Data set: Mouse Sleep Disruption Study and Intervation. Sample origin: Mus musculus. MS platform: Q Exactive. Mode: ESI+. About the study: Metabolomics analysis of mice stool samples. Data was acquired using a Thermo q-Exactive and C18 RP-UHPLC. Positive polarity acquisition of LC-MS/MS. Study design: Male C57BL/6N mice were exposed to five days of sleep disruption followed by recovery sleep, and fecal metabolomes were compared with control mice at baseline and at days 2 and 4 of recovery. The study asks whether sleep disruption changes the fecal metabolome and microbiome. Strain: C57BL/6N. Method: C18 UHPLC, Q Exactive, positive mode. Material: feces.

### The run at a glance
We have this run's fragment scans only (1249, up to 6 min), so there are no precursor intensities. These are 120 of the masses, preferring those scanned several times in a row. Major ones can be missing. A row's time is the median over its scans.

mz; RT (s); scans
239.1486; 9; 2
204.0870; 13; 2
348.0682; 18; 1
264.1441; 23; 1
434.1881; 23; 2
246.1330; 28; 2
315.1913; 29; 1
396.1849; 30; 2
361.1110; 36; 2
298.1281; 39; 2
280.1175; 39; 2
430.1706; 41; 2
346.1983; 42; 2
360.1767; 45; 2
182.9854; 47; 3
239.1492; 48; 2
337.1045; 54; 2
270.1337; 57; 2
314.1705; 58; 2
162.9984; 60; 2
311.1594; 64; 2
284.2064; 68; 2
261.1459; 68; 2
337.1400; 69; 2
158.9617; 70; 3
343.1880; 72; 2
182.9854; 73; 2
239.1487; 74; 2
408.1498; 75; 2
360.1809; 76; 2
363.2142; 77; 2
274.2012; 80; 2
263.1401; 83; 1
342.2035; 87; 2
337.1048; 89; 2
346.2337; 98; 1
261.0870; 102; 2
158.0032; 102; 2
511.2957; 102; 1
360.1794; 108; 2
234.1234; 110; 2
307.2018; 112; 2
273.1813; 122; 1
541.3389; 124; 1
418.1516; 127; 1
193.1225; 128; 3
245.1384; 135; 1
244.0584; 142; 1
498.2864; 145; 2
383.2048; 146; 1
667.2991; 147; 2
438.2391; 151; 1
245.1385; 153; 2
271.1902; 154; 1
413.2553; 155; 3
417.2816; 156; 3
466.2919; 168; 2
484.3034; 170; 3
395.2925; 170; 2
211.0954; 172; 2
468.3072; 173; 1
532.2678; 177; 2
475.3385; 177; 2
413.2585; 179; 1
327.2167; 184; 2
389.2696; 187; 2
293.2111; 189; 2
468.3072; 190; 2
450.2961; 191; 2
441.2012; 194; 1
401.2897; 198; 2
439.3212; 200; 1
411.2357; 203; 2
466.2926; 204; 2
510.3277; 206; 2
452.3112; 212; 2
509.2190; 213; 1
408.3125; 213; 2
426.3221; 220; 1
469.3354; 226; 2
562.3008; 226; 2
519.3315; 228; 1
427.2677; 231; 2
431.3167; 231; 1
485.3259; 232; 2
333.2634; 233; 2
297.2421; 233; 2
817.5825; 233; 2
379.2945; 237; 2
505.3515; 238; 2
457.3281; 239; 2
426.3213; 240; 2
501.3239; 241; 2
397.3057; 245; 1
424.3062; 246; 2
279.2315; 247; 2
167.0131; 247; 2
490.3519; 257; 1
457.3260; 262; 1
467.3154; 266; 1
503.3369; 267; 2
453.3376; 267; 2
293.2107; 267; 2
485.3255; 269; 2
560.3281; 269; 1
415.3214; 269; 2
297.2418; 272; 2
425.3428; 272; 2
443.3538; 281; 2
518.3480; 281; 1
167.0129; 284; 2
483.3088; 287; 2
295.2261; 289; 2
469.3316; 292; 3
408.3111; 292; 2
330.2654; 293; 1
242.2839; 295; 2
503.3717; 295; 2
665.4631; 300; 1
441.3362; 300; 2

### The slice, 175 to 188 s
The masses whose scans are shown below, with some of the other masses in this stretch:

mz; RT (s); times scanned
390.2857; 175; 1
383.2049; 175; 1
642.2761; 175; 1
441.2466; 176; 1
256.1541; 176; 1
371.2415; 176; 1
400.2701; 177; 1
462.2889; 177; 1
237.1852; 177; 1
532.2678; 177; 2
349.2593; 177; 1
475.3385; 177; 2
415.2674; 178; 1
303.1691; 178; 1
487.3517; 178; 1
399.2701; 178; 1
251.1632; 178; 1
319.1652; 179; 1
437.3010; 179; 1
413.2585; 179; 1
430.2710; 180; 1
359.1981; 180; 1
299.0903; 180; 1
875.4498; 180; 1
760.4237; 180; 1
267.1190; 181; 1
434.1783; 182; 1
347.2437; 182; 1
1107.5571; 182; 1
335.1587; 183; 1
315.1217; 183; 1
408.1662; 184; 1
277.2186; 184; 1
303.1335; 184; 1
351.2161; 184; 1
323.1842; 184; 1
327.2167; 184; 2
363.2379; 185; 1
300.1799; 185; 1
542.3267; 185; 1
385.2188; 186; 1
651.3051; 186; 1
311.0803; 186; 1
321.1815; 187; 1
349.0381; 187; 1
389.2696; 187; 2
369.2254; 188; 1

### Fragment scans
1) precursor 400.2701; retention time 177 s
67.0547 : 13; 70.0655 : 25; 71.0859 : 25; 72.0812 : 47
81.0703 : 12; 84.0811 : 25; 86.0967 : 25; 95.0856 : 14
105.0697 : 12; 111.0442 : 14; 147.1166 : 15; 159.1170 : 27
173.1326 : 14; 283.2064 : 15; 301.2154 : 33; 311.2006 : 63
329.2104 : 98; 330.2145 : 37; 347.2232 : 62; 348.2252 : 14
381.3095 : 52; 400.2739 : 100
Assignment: The ion is C21H38NO6+. Confidence 0.91.
Peaks:
- 67.0547 C5H7+
- 71.0859 C5H11+
- 81.0703 C6H9+
- 95.0856 C7H11+
- 105.0697 C8H9+
- 111.0442 C6H7O2+
- 147.1166 C11H15+
- 159.1170 C12H15+
- 173.1326 C13H17+
- 283.2064 C20H27O+
- 301.2154 C20H29O2+
- 311.2006 C21H27O2+
- 329.2104 C21H29O3+
- 347.2232 C21H31O4+ (loss of 2 H2O + NH3)
- 400.2739 C21H38NO6+ precursor

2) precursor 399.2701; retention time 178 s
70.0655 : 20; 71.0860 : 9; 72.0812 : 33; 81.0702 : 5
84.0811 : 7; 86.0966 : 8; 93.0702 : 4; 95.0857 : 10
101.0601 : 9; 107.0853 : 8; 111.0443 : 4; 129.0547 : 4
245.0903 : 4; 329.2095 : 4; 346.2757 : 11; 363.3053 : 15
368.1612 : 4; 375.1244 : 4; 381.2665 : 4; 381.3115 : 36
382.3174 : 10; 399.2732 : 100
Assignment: Low-mass fragments fit 107.0853 C8H11+, 101.0601 C5H9O2+, 95.0857 C7H11+, 93.0702 C7H9+, 86.0966 C5H12N+, 84.0811 C5H10N+, 81.0702 C6H9+, 72.0812 C4H10N+, 71.0860 C5H11+, 70.0655 C4H8N+. Often a marker: 86.0966 (leucine or isoleucine immonium), 84.0811 (lysine or pipecolate immonium), 70.0655 (proline immonium); isomers are possible.

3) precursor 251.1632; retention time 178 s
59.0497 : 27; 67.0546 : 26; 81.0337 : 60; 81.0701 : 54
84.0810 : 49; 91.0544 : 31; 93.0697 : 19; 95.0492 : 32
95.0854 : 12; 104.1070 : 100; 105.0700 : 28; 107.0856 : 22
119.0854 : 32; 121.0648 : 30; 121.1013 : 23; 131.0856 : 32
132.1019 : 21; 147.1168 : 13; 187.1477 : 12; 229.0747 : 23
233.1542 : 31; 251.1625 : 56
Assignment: Losses from the precursor: CH2O2 + H2O to 187.1477. Low-mass fragments fit 147.1168 C11H15+, 131.0856 C10H11+, 119.0854 C9H11+, 107.0856 C8H11+, 105.0700 C8H9+, 104.1070 C5H14NO+, 95.0854 C7H11+, 93.0697 C7H9+, 91.0544 C7H7+, 84.0810 C5H10N+, 81.0701 C6H9+, 81.0337 C5H5O+, 67.0546 C5H7+, 59.0497 C3H7O+. Often a marker: 104.1070 (choline), 91.0544 (benzyl or tropylium), 84.0810 (lysine or pipecolate immonium); isomers are possible.

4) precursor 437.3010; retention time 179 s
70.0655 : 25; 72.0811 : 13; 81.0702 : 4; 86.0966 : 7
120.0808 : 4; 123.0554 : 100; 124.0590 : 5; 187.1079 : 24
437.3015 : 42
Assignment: Tentative formulas, best first: C24H41N2O5+, score 0.62. Assuming C24H41N2O5+: fragment formulas: 187.1079 C8H15N2O3+, 123.0554 C6H7N2O+, 120.0808 C8H10N+, 86.0966 C5H12N+, 81.0702 C6H9+, 72.0811 C4H10N+, 70.0655 C4H8N+.

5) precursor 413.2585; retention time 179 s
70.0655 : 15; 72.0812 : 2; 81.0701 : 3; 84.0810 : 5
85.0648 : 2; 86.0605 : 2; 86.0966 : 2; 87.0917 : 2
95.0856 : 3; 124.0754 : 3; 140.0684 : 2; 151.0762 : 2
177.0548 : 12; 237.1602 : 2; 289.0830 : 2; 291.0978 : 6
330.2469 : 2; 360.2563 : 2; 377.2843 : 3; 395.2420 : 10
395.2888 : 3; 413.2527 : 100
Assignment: Low-mass fragments fit 151.0762 C9H11O2+, 95.0856 C7H11+, 87.0917 C4H11N2+, 86.0966 C5H12N+, 86.0605 C4H8NO+, 84.0810 C5H10N+, 81.0701 C6H9+, 72.0812 C4H10N+, 70.0655 C4H8N+. Often a marker: 86.0966 (leucine or isoleucine immonium), 84.0810 (lysine or pipecolate immonium), 70.0655 (proline immonium); isomers are possible.

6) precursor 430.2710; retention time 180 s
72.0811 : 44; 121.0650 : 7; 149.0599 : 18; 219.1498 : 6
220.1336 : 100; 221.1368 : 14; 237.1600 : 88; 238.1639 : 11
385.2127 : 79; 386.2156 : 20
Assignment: Losses from the precursor: C2H7N to 385.2127. Low-mass fragments fit 72.0811 C4H10N+. Tentative formulas, best first: C24H36N3O4+, score 0.31.

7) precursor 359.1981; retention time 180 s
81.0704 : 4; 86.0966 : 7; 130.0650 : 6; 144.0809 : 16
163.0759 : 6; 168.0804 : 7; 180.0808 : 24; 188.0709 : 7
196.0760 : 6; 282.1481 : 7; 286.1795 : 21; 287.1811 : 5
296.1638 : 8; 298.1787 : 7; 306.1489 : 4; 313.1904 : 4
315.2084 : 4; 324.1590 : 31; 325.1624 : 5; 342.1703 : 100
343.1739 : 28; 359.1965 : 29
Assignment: C20H27N2O4+; most likely C20H26N2O4 as [M+H]+. No structure assigned. Confidence 0.79.
Peaks:
- 81.0704 C6H9+
- 86.0966 C5H12N+
- 130.0650 C9H8N+
- 144.0809 C10H10N+
- 163.0759 C10H11O2+ (loss of C10H16N2O2)
- 168.0804 C12H10N+ (loss of C8H17NO4)
- 180.0808 C13H10N+ (loss of C7H17NO4)
- 188.0709 C11H10NO2+ (loss of C9H17NO2)
- 196.0760 C13H10NO+ (loss of C7H17NO3)
- 282.1481 C18H20NO2+ (loss of C2H7NO2)
- 286.1795 C18H24NO2+ (loss of C2H3NO2)
- 296.1638 C19H22NO2+ (loss of CH5NO2)
- 298.1787 C19H24NO2+ (loss of CH3NO2)
- 306.1489 C20H20NO2+ (loss of 2 H2O + NH3)
- 313.1904 C19H25N2O2+ (loss of CH2O2)
- 315.2084 C19H27N2O2+ (loss of CO2)
- 324.1590 C20H22NO3+ (loss of H2O + NH3)
- 342.1703 C20H24NO4+ (loss of NH3)
- 359.1965 C20H27N2O4+ precursor
Ranked candidates for C20H26N2O4 [M+H]+:
- O=C(O)CCCCCCCC1NC(C(=O)O)Cc2c1[nH]c1ccccc21 (in silico): 0.17
- other: 0.83

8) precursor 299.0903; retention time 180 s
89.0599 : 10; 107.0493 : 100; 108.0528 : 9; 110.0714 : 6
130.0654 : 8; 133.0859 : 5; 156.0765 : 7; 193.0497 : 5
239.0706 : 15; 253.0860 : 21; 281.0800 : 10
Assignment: C17H15O5+; most likely C17H14O5 as [M+H]+. No structure assigned. Confidence 0.87.
Peaks:
- 107.0493 C7H7O+ (loss of C10H8O4)
- 193.0497 C10H9O4+ (loss of C7H6O)
- 239.0706 C15H11O3+ (loss of C2H4O2)
- 253.0860 C16H13O3+ (loss of CH2O2)
- 281.0800 C17H13O4+ (loss of H2O)
Ranked candidates for C17H14O5 [M+H]+:
- O=C1C=C(c2ccc(O)cc2O)C(Cc2ccc(O)cc2)O1: 0.50
- Eutypoid D, O=C1OCC(Cc2ccc(O)cc2)=C1c1cc(O)cc(O)c1: 0.04
- O=C(O)C=C1c2ccc(O)cc2OC1Cc1ccc(O)cc1: 0.04
- other: 0.42

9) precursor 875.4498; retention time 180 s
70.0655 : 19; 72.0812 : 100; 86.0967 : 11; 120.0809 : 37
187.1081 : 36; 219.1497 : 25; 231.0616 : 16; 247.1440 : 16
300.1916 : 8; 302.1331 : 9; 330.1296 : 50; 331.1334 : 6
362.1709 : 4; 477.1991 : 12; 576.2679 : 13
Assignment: C41H63N8O13+; most likely C41H62N8O13 as [M+H]+. No structure assigned. Confidence 0.94. Likely class: Polypeptides.
Peaks:
- 70.0655 C4H8N+
- 72.0812 C4H10N+
- 86.0967 C5H12N+
- 120.0809 C8H10N+
- 187.1081 C8H15N2O3+
- 219.1497 C13H19N2O+
- 247.1440 C14H19N2O2+
- 300.1916 C14H26N3O4+

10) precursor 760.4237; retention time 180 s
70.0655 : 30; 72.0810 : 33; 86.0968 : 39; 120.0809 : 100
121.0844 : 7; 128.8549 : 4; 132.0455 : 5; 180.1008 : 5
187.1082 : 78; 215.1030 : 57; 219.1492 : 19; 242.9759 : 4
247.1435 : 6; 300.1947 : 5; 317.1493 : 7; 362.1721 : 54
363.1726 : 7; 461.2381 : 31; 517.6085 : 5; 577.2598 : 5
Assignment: C37H58N7O10+; most likely C37H57N7O10 as [M+H]+. No structure assigned. Confidence 0.97.
Peaks:
- 70.0655 C4H8N+
- 72.0810 C4H10N+
- 86.0968 C5H12N+
- 120.0809 C8H10N+
- 132.0455 C8H6NO+
- 187.1082 C8H15N2O3+
- 219.1492 C13H19N2O+
- 247.1435 C14H19N2O2+
- 317.1493 C17H21N2O4+
- 577.2598 C26H37N6O9+ (loss of C11H21NO)

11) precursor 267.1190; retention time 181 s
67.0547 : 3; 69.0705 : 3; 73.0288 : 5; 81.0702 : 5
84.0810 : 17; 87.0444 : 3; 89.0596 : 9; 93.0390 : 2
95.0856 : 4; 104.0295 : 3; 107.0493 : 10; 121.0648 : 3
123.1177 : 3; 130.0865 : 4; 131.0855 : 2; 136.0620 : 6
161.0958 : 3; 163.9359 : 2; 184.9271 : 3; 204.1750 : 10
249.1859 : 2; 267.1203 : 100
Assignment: Low-mass fragments fit 131.0855 C10H11+, 123.1177 C9H15+, 95.0856 C7H11+, 89.0596 C4H9O2+, 87.0444 C4H7O2+, 81.0702 C6H9+, 73.0288 C3H5O2+, 69.0705 C5H9+, 67.0547 C5H7+. Often a marker: 89.0596 (polyethylene glycol unit); isomers are possible.

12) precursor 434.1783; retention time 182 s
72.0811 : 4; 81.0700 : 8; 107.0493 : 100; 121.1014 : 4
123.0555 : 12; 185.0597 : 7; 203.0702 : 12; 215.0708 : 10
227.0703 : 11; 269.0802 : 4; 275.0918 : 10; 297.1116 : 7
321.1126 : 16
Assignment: Best ion formula, uncertain: C22H28NO8+. This scan alone may not settle the call. Confidence 0.68.
Peaks:
- 81.0700 C6H9+
- 107.0493 C7H7O+
- 185.0597 C12H9O2+
- 203.0702 C12H11O3+
- 215.0708 C13H11O3+
- 227.0703 C14H11O3+
- 269.0802 C16H13O4+ (loss of C6H15NO4)
- 275.0918 C15H15O5+ (loss of C7H13NO3)
- 297.1116 C18H17O4+ (loss of C4H11NO4)
- 321.1126 C20H17O4+

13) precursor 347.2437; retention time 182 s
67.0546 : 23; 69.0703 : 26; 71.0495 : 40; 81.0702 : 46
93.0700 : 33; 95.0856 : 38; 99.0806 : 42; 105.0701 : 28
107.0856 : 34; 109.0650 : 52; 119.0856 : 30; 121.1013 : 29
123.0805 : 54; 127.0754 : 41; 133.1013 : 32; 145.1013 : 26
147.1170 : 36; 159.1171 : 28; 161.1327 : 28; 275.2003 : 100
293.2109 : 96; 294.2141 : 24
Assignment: C18H35O6+; most likely C18H34O6 as [M+H]+. No structure assigned. Confidence 0.97. Likely class: Fatty Acyls.
Peaks:
- 67.0546 C5H7+
- 69.0703 C5H9+
- 71.0495 C4H7O+
- 81.0702 C6H9+
- 93.0700 C7H9+
- 95.0856 C7H11+
- 99.0806 C6H11O+
- 105.0701 C8H9+
- 107.0856 C8H11+
- 109.0650 C7H9O+
- 119.0856 C9H11+
- 123.0805 C8H11O+
- 127.0754 C7H11O2+
- 133.1013 C10H13+
- 145.1013 C11H13+
- 147.1170 C11H15+
- 159.1171 C12H15+
- 161.1327 C12H17+
- 275.2003 C18H27O2+
- 293.2109 C18H29O3+ (loss of 3 H2O)

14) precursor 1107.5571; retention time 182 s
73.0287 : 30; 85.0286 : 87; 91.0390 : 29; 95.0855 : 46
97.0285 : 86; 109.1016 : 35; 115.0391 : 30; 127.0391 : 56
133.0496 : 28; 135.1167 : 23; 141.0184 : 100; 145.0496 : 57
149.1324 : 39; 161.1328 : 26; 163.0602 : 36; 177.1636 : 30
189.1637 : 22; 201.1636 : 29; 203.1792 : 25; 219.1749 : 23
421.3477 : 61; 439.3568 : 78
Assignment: Tentatively CC1(C)CC2C3=CCC4C5(C)CCC(OC6OC(C(=O)O)C(O)C(O)C6OC6OC(CO)C(O)C(O)C6OC6OC(CO)C(O)C(O)C6O)C(C)(CO)C5CCC4(C)C3(C)CCC2(C)C(OC2OCC(O)C(O)C2O)C1O or a related isomer (C53H86O24, [M+H]+). Confidence 0.53. Likely class: Prenol lipids.
Peaks:
- 73.0287 C3H5O2+
- 85.0286 C4H5O2+
- 91.0390 C3H7O3+
- 95.0855 C7H11+
- 97.0285 C5H5O2+
- 109.1016 C8H13+
- 115.0391 C5H7O3+
- 127.0391 C6H7O3+
- 133.0496 C5H9O4+
- 135.1167 C10H15+
- 141.0184 C6H5O4+
- 145.0496 C6H9O4+
- 149.1324 C11H17+
- 161.1328 C12H17+
- 163.0602 C6H11O5+
- 177.1636 C13H21+
- 189.1637 C14H21+
- 201.1636 C15H21+
- 203.1792 C15H23+
- 219.1749 C15H23O+
- 421.3477 C30H45O+
- 439.3568 C30H47O2+

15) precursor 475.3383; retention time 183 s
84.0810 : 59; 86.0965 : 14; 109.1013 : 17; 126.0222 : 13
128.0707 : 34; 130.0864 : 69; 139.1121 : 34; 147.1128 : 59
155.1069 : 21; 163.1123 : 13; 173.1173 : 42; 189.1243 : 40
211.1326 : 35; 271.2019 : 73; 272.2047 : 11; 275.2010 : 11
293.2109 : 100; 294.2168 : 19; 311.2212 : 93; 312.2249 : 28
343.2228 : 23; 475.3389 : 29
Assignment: Best ion formula, uncertain: C24H47N2O7+. Confidence 0.59.
Peaks:
- 84.0810 C5H10N+
- 86.0965 C5H12N+
- 109.1013 C8H13+
- 128.0707 C6H10NO2+
- 130.0864 C6H12NO2+
- 139.1121 C9H15O+
- 147.1128 C6H15N2O2+
- 155.1069 C9H15O2+
- 163.1123 C11H15O+
- 173.1173 C9H17O3+
- 189.1243 C8H17N2O3+
- 211.1326 C12H19O3+
- 271.2019 C14H27N2O3+
- 311.2212 C18H31O4+ (loss of C6H16N2O3)
- 343.2228 C17H31N2O5+ (loss of C7H16O2)
- 475.3389 C24H47N2O7+ precursor

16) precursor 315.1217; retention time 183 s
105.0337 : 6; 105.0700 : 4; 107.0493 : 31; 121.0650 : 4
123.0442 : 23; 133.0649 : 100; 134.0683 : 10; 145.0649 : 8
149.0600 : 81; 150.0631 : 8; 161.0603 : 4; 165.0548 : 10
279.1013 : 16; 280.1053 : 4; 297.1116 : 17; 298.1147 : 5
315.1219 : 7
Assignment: C18H19O5+; most likely C18H18O5 as [M+H]+. No structure assigned. Confidence 0.97. Likely class: Furanoid lignans.
Peaks:
- 105.0337 C7H5O+
- 105.0700 C8H9+
- 107.0493 C7H7O+
- 121.0650 C8H9O+ (loss of C10H10O4)
- 123.0442 C7H7O2+ (loss of C11H12O3)
- 133.0649 C9H9O+ (loss of C9H10O4)
- 145.0649 C10H9O+ (loss of C8H10O4)
- 149.0600 C9H9O2+ (loss of C9H10O3)
- 161.0603 C10H9O2+ (loss of C8H10O3)
- 165.0548 C9H9O3+ (loss of C9H10O2)
- 279.1013 C18H15O3+ (loss of 2 H2O)
- 297.1116 C18H17O4+ (loss of H2O)
- 315.1219 C18H19O5+ precursor
Ranked candidates for C18H18O5 [M+H]+:
- 5-Hydroxyenterolactone, O=C1OCC(Cc2cccc(O)c2)C1Cc1cc(O)cc(O)c1: 0.26
- 4'-Hydroxyenterolactone, O=C1OCC(Cc2ccc(O)c(O)c2)C1Cc1cccc(O)c1: 0.10
- 4-Hydroxyenterolactone, O=C1OCC(Cc2cccc(O)c2)C1Cc1ccc(O)c(O)c1: 0.08
- 6'-Hydroxyenterolactone, O=C1OCC(Cc2cc(O)ccc2O)C1Cc1cccc(O)c1: 0.04
- 6-Hydroxyenterolactone, O=C1OCC(Cc2cccc(O)c2)C1Cc1cc(O)ccc1O: 0.04
- other: 0.48

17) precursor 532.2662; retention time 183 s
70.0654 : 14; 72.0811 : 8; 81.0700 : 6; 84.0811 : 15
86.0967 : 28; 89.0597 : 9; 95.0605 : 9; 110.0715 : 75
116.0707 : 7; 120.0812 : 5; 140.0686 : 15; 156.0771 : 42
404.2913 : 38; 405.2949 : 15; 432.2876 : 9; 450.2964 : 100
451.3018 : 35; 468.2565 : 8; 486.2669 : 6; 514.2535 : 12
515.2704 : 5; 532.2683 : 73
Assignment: Low-mass fragments fit 120.0812 C8H10N+, 116.0707 C5H10NO2+, 95.0605 C5H7N2+, 89.0597 C4H9O2+, 86.0967 C5H12N+, 84.0811 C5H10N+, 81.0700 C6H9+, 72.0811 C4H10N+, 70.0654 C4H8N+. Often a marker: 86.0967 (leucine or isoleucine immonium), 84.0811 (lysine or pipecolate immonium); isomers are possible.

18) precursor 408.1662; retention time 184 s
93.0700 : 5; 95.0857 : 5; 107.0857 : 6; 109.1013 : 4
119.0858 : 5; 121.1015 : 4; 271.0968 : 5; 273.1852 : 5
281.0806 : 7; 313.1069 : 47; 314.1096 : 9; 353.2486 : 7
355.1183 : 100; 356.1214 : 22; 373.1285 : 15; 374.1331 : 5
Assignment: C20H26NO8+; most likely C20H22O8 as [M+NH4]+. No structure assigned. Confidence 0.72.
Peaks:
- 93.0700 C7H9+
- 95.0857 C7H11+
- 107.0857 C8H11+
- 109.1013 C8H13+
- 119.0858 C9H11+
- 271.0968 C16H15O4+ (loss of C4H11NO4)
- 273.1852 C18H25O2+ (loss of C2HNO6)
- 281.0806 C17H13O4+
- 313.1069 C18H17O5+
- 355.1183 C20H19O6+ (loss of 2 H2O + NH3)
- 373.1285 C20H21O7+ (loss of H2O + NH3)
Ranked candidates for C20H22O8 [M+NH4]+:
- COc1cc(CCC(=O)O)cc(-c2cc(CCC(=O)O)cc(OC)c2O)c1O: 0.43
- COc1ccc(-c2c(C(=O)O)cc(OC)c(OC)c2OC)c(CCC(=O)O)c1: 0.05
- other: 0.52

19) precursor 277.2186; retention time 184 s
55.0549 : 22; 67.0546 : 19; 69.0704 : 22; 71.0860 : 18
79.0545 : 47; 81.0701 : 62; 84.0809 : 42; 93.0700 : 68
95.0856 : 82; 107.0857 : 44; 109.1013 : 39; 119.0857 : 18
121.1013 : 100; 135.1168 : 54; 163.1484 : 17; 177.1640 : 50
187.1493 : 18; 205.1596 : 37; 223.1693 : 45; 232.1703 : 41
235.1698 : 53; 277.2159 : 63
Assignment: Low-mass fragments fit 71.0860 C5H11+, 69.0704 C5H9+, 67.0546 C5H7+, 55.0549 C4H7+.

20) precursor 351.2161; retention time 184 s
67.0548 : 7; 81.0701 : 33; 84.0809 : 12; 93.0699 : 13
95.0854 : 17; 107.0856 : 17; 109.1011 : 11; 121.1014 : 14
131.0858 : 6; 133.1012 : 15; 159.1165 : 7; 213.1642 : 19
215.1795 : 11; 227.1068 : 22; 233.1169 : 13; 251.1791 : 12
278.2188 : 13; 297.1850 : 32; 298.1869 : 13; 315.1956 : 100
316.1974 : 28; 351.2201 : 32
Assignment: Losses from the precursor: 2 H2O to 315.1956, 3 H2O to 297.1850. Low-mass fragments fit 159.1165 C12H15+, 133.1012 C10H13+, 131.0858 C10H11+, 109.1011 C8H13+, 107.0856 C8H11+, 95.0854 C7H11+, 93.0699 C7H9+, 84.0809 C5H10N+, 81.0701 C6H9+, 67.0548 C5H7+.

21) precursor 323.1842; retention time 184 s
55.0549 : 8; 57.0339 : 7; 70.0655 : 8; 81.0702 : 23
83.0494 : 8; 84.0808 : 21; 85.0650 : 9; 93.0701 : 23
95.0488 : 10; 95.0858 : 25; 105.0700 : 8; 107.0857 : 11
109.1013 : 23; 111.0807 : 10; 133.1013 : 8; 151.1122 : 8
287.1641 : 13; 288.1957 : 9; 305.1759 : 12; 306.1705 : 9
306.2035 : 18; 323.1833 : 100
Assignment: Losses from the precursor: 2 H2O to 287.1641. Low-mass fragments fit 151.1122 C10H15O+, 133.1013 C10H13+, 109.1013 C8H13+, 107.0857 C8H11+, 105.0700 C8H9+, 95.0858 C7H11+, 93.0701 C7H9+, 85.0650 C5H9O+, 84.0808 C5H10N+, 83.0494 C5H7O+, 81.0702 C6H9+, 70.0655 C4H8N+, 57.0339 C3H5O+, 55.0549 C4H7+. Often a marker: 84.0808 (lysine or pipecolate immonium), 70.0655 (proline immonium); isomers are possible.

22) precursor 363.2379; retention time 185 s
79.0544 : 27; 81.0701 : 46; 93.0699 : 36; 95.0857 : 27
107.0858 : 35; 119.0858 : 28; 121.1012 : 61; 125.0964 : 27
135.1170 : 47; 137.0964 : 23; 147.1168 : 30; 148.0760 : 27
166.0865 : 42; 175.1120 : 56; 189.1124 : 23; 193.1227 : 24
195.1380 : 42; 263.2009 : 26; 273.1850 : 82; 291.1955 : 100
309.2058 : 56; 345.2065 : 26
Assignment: C18H35O7+; most likely C18H34O7 as [M+H]+. No structure assigned. Confidence 0.96.
Peaks:
- 79.0544 C6H7+
- 81.0701 C6H9+
- 93.0699 C7H9+
- 95.0857 C7H11+
- 107.0858 C8H11+
- 119.0858 C9H11+
- 125.0964 C8H13O+
- 135.1170 C10H15+
- 137.0964 C9H13O+
- 147.1168 C11H15+
- 175.1120 C12H15O+
- 189.1124 C9H17O4+ (loss of C9H18O3)
- 193.1227 C12H17O2+
- 195.1380 C12H19O2+
- 263.2009 C17H27O2+
- 273.1850 C18H25O2+
- 291.1955 C18H27O3+
- 309.2058 C18H29O4+ (loss of 3 H2O)

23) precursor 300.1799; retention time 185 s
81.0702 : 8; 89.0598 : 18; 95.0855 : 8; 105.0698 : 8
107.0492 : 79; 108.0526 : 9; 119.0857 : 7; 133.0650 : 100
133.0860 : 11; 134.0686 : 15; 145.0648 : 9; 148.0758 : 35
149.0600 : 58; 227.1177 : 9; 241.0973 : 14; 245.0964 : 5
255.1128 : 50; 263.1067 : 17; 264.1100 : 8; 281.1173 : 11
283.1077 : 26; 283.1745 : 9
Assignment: Best ion formula, uncertain: C15H26NO5+. Confidence 0.80.
Peaks:
- 81.0702 C6H9+
- 89.0598 C4H9O2+
- 95.0855 C7H11+
- 105.0698 C8H9+ (loss of C7H17NO5)
- 107.0492 C7H7O+ (loss of C8H19NO4)
- 119.0857 C9H11+ (loss of C6H15NO5)
- 133.0650 C9H9O+
- 133.0860 C6H13O3+ (loss of C9H13NO2)
- 145.0648 C10H9O+
- 148.0758 C9H10NO+
- 149.0600 C9H9O2+

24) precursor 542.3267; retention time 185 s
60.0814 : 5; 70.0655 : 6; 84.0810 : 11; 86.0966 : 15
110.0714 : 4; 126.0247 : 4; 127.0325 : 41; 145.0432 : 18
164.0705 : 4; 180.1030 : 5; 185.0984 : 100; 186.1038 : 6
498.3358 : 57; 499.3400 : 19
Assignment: Losses from the precursor: CO2 to 498.3358. Low-mass fragments fit 86.0966 C5H12N+, 84.0810 C5H10N+, 70.0655 C4H8N+, 60.0814 C3H10N+. Often a marker: 86.0966 (leucine or isoleucine immonium); isomers are possible.

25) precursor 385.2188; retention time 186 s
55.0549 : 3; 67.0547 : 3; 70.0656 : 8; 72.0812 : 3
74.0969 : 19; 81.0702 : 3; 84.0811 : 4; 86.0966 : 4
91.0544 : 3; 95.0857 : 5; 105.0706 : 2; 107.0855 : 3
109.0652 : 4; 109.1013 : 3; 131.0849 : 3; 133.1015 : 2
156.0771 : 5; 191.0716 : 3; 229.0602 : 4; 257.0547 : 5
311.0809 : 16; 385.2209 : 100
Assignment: Comes out with scan 22, and the two masses fit one molecule, C18H34O7, as [M+H]+ there and [M+Na]+ here. Without that clue: Low-mass fragments fit 133.1015 C10H13+, 131.0849 C10H11+, 109.1013 C8H13+, 109.0652 C7H9O+, 107.0855 C8H11+, 105.0706 C8H9+, 95.0857 C7H11+, 91.0544 C7H7+, 86.0966 C5H12N+, 84.0811 C5H10N+, 81.0702 C6H9+, 74.0969 C4H12N+, 72.0812 C4H10N+, 70.0656 C4H8N+, 67.0547 C5H7+, 55.0549 C4H7+. Often a marker: 86.0966 (leucine or isoleucine immonium), 84.0811 (lysine or pipecolate immonium), 70.0656 (proline immonium); isomers are possible.

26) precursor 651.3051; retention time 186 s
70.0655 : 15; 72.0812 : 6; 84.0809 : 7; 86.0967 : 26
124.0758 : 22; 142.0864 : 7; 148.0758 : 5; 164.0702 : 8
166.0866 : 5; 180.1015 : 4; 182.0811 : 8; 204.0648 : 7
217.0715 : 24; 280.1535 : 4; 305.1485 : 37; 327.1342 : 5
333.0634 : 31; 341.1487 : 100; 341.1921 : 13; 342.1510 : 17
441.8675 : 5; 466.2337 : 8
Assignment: Best ion formula, uncertain: C34H43N4O9+. This scan alone may not settle the call. Confidence 0.61.
Peaks:
- 70.0655 C4H8N+
- 72.0812 C4H10N+
- 84.0809 C5H10N+
- 86.0967 C5H12N+
- 124.0758 C7H10NO+
- 142.0864 C7H12NO2+
- 148.0758 C9H10NO+
- 164.0702 C9H10NO2+
- 166.0866 C9H12NO2+
- 180.1015 C10H14NO2+
- 182.0811 C9H12NO3+
- 204.0648 C11H10NO3+
- 305.1485 C16H21N2O4+
- 327.1342 C18H19N2O4+
- 341.1487 C19H21N2O4+
- 466.2337 C26H32N3O5+ (loss of C8H11NO4)

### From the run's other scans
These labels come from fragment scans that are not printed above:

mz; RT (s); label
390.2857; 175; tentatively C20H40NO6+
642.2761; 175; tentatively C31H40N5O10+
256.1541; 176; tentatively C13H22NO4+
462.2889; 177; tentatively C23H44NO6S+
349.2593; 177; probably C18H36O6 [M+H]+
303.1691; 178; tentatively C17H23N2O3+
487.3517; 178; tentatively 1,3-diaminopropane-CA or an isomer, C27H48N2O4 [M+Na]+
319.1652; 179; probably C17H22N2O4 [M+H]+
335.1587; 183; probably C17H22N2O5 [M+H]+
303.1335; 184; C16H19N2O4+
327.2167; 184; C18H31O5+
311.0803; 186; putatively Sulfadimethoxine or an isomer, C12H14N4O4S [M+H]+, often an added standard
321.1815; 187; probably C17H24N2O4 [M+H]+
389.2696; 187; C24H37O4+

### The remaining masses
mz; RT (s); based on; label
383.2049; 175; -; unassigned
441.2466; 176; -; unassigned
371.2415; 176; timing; probably [M+Na]+ of the molecule that gives 349.2593 (C18H36O6)
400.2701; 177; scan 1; C21H38NO6+
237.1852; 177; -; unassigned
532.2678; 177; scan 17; unassigned
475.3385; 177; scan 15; tentatively C24H47N2O7+
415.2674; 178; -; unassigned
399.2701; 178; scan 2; unassigned
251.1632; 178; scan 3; unassigned
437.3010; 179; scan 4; unassigned
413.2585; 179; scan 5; unassigned
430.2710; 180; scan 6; unassigned
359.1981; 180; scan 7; probably C20H26N2O4 [M+H]+
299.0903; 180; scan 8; probably C17H14O5 [M+H]+
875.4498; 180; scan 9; probably C41H62N8O13 [M+H]+
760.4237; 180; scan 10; probably C37H57N7O10 [M+H]+
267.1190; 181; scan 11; unassigned
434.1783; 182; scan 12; tentatively C22H28NO8+
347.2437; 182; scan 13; probably C18H34O6 [M+H]+
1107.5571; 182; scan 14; tentatively CC1(C)CC2C3=CCC4C5(C)CCC(OC6OC(C(=O)O)C(O)C(O)C6OC6OC(CO)C(O)C(O)C6OC6OC(CO)C(O)C(O)C6O)C(C)(CO)C5CCC4(C)C3(C)CCC2(C)C(OC2OCC(O)C(O)C2O)C1O or an isomer, C53H86O24 [M+H]+
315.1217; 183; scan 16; probably C18H18O5 [M+H]+
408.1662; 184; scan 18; probably C20H22O8 [M+NH4]+
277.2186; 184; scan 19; unassigned
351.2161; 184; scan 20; unassigned
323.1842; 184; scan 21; unassigned
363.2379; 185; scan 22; probably C18H34O7 [M+H]+
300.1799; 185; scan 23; tentatively C15H26NO5+
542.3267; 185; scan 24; unassigned
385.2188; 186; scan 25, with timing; probably [M+Na]+ of the molecule that gives 363.2379 (C18H34O7)
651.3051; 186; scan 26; tentatively C34H43N4O9+
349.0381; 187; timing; probably [M+K]+ of the molecule that gives 311.0803 (putatively Sulfadimethoxine or an isomer), often an added standard
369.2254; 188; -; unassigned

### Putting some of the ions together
- At 177 s, 2 masses probably come from one molecule, C18H36O6: 349.2593 [M+H]+ and 371.2415 [M+Na]+.
- At 185 s, 2 masses probably come from one molecule, C18H34O7: 363.2379 [M+H]+ and 385.2188 [M+Na]+.
- At 186 s, 2 masses probably come from one molecule, putatively Sulfadimethoxine or an isomer (C12H14N4O4S), often an added standard: 311.0803 [M+H]+ and 349.0381 [M+K]+.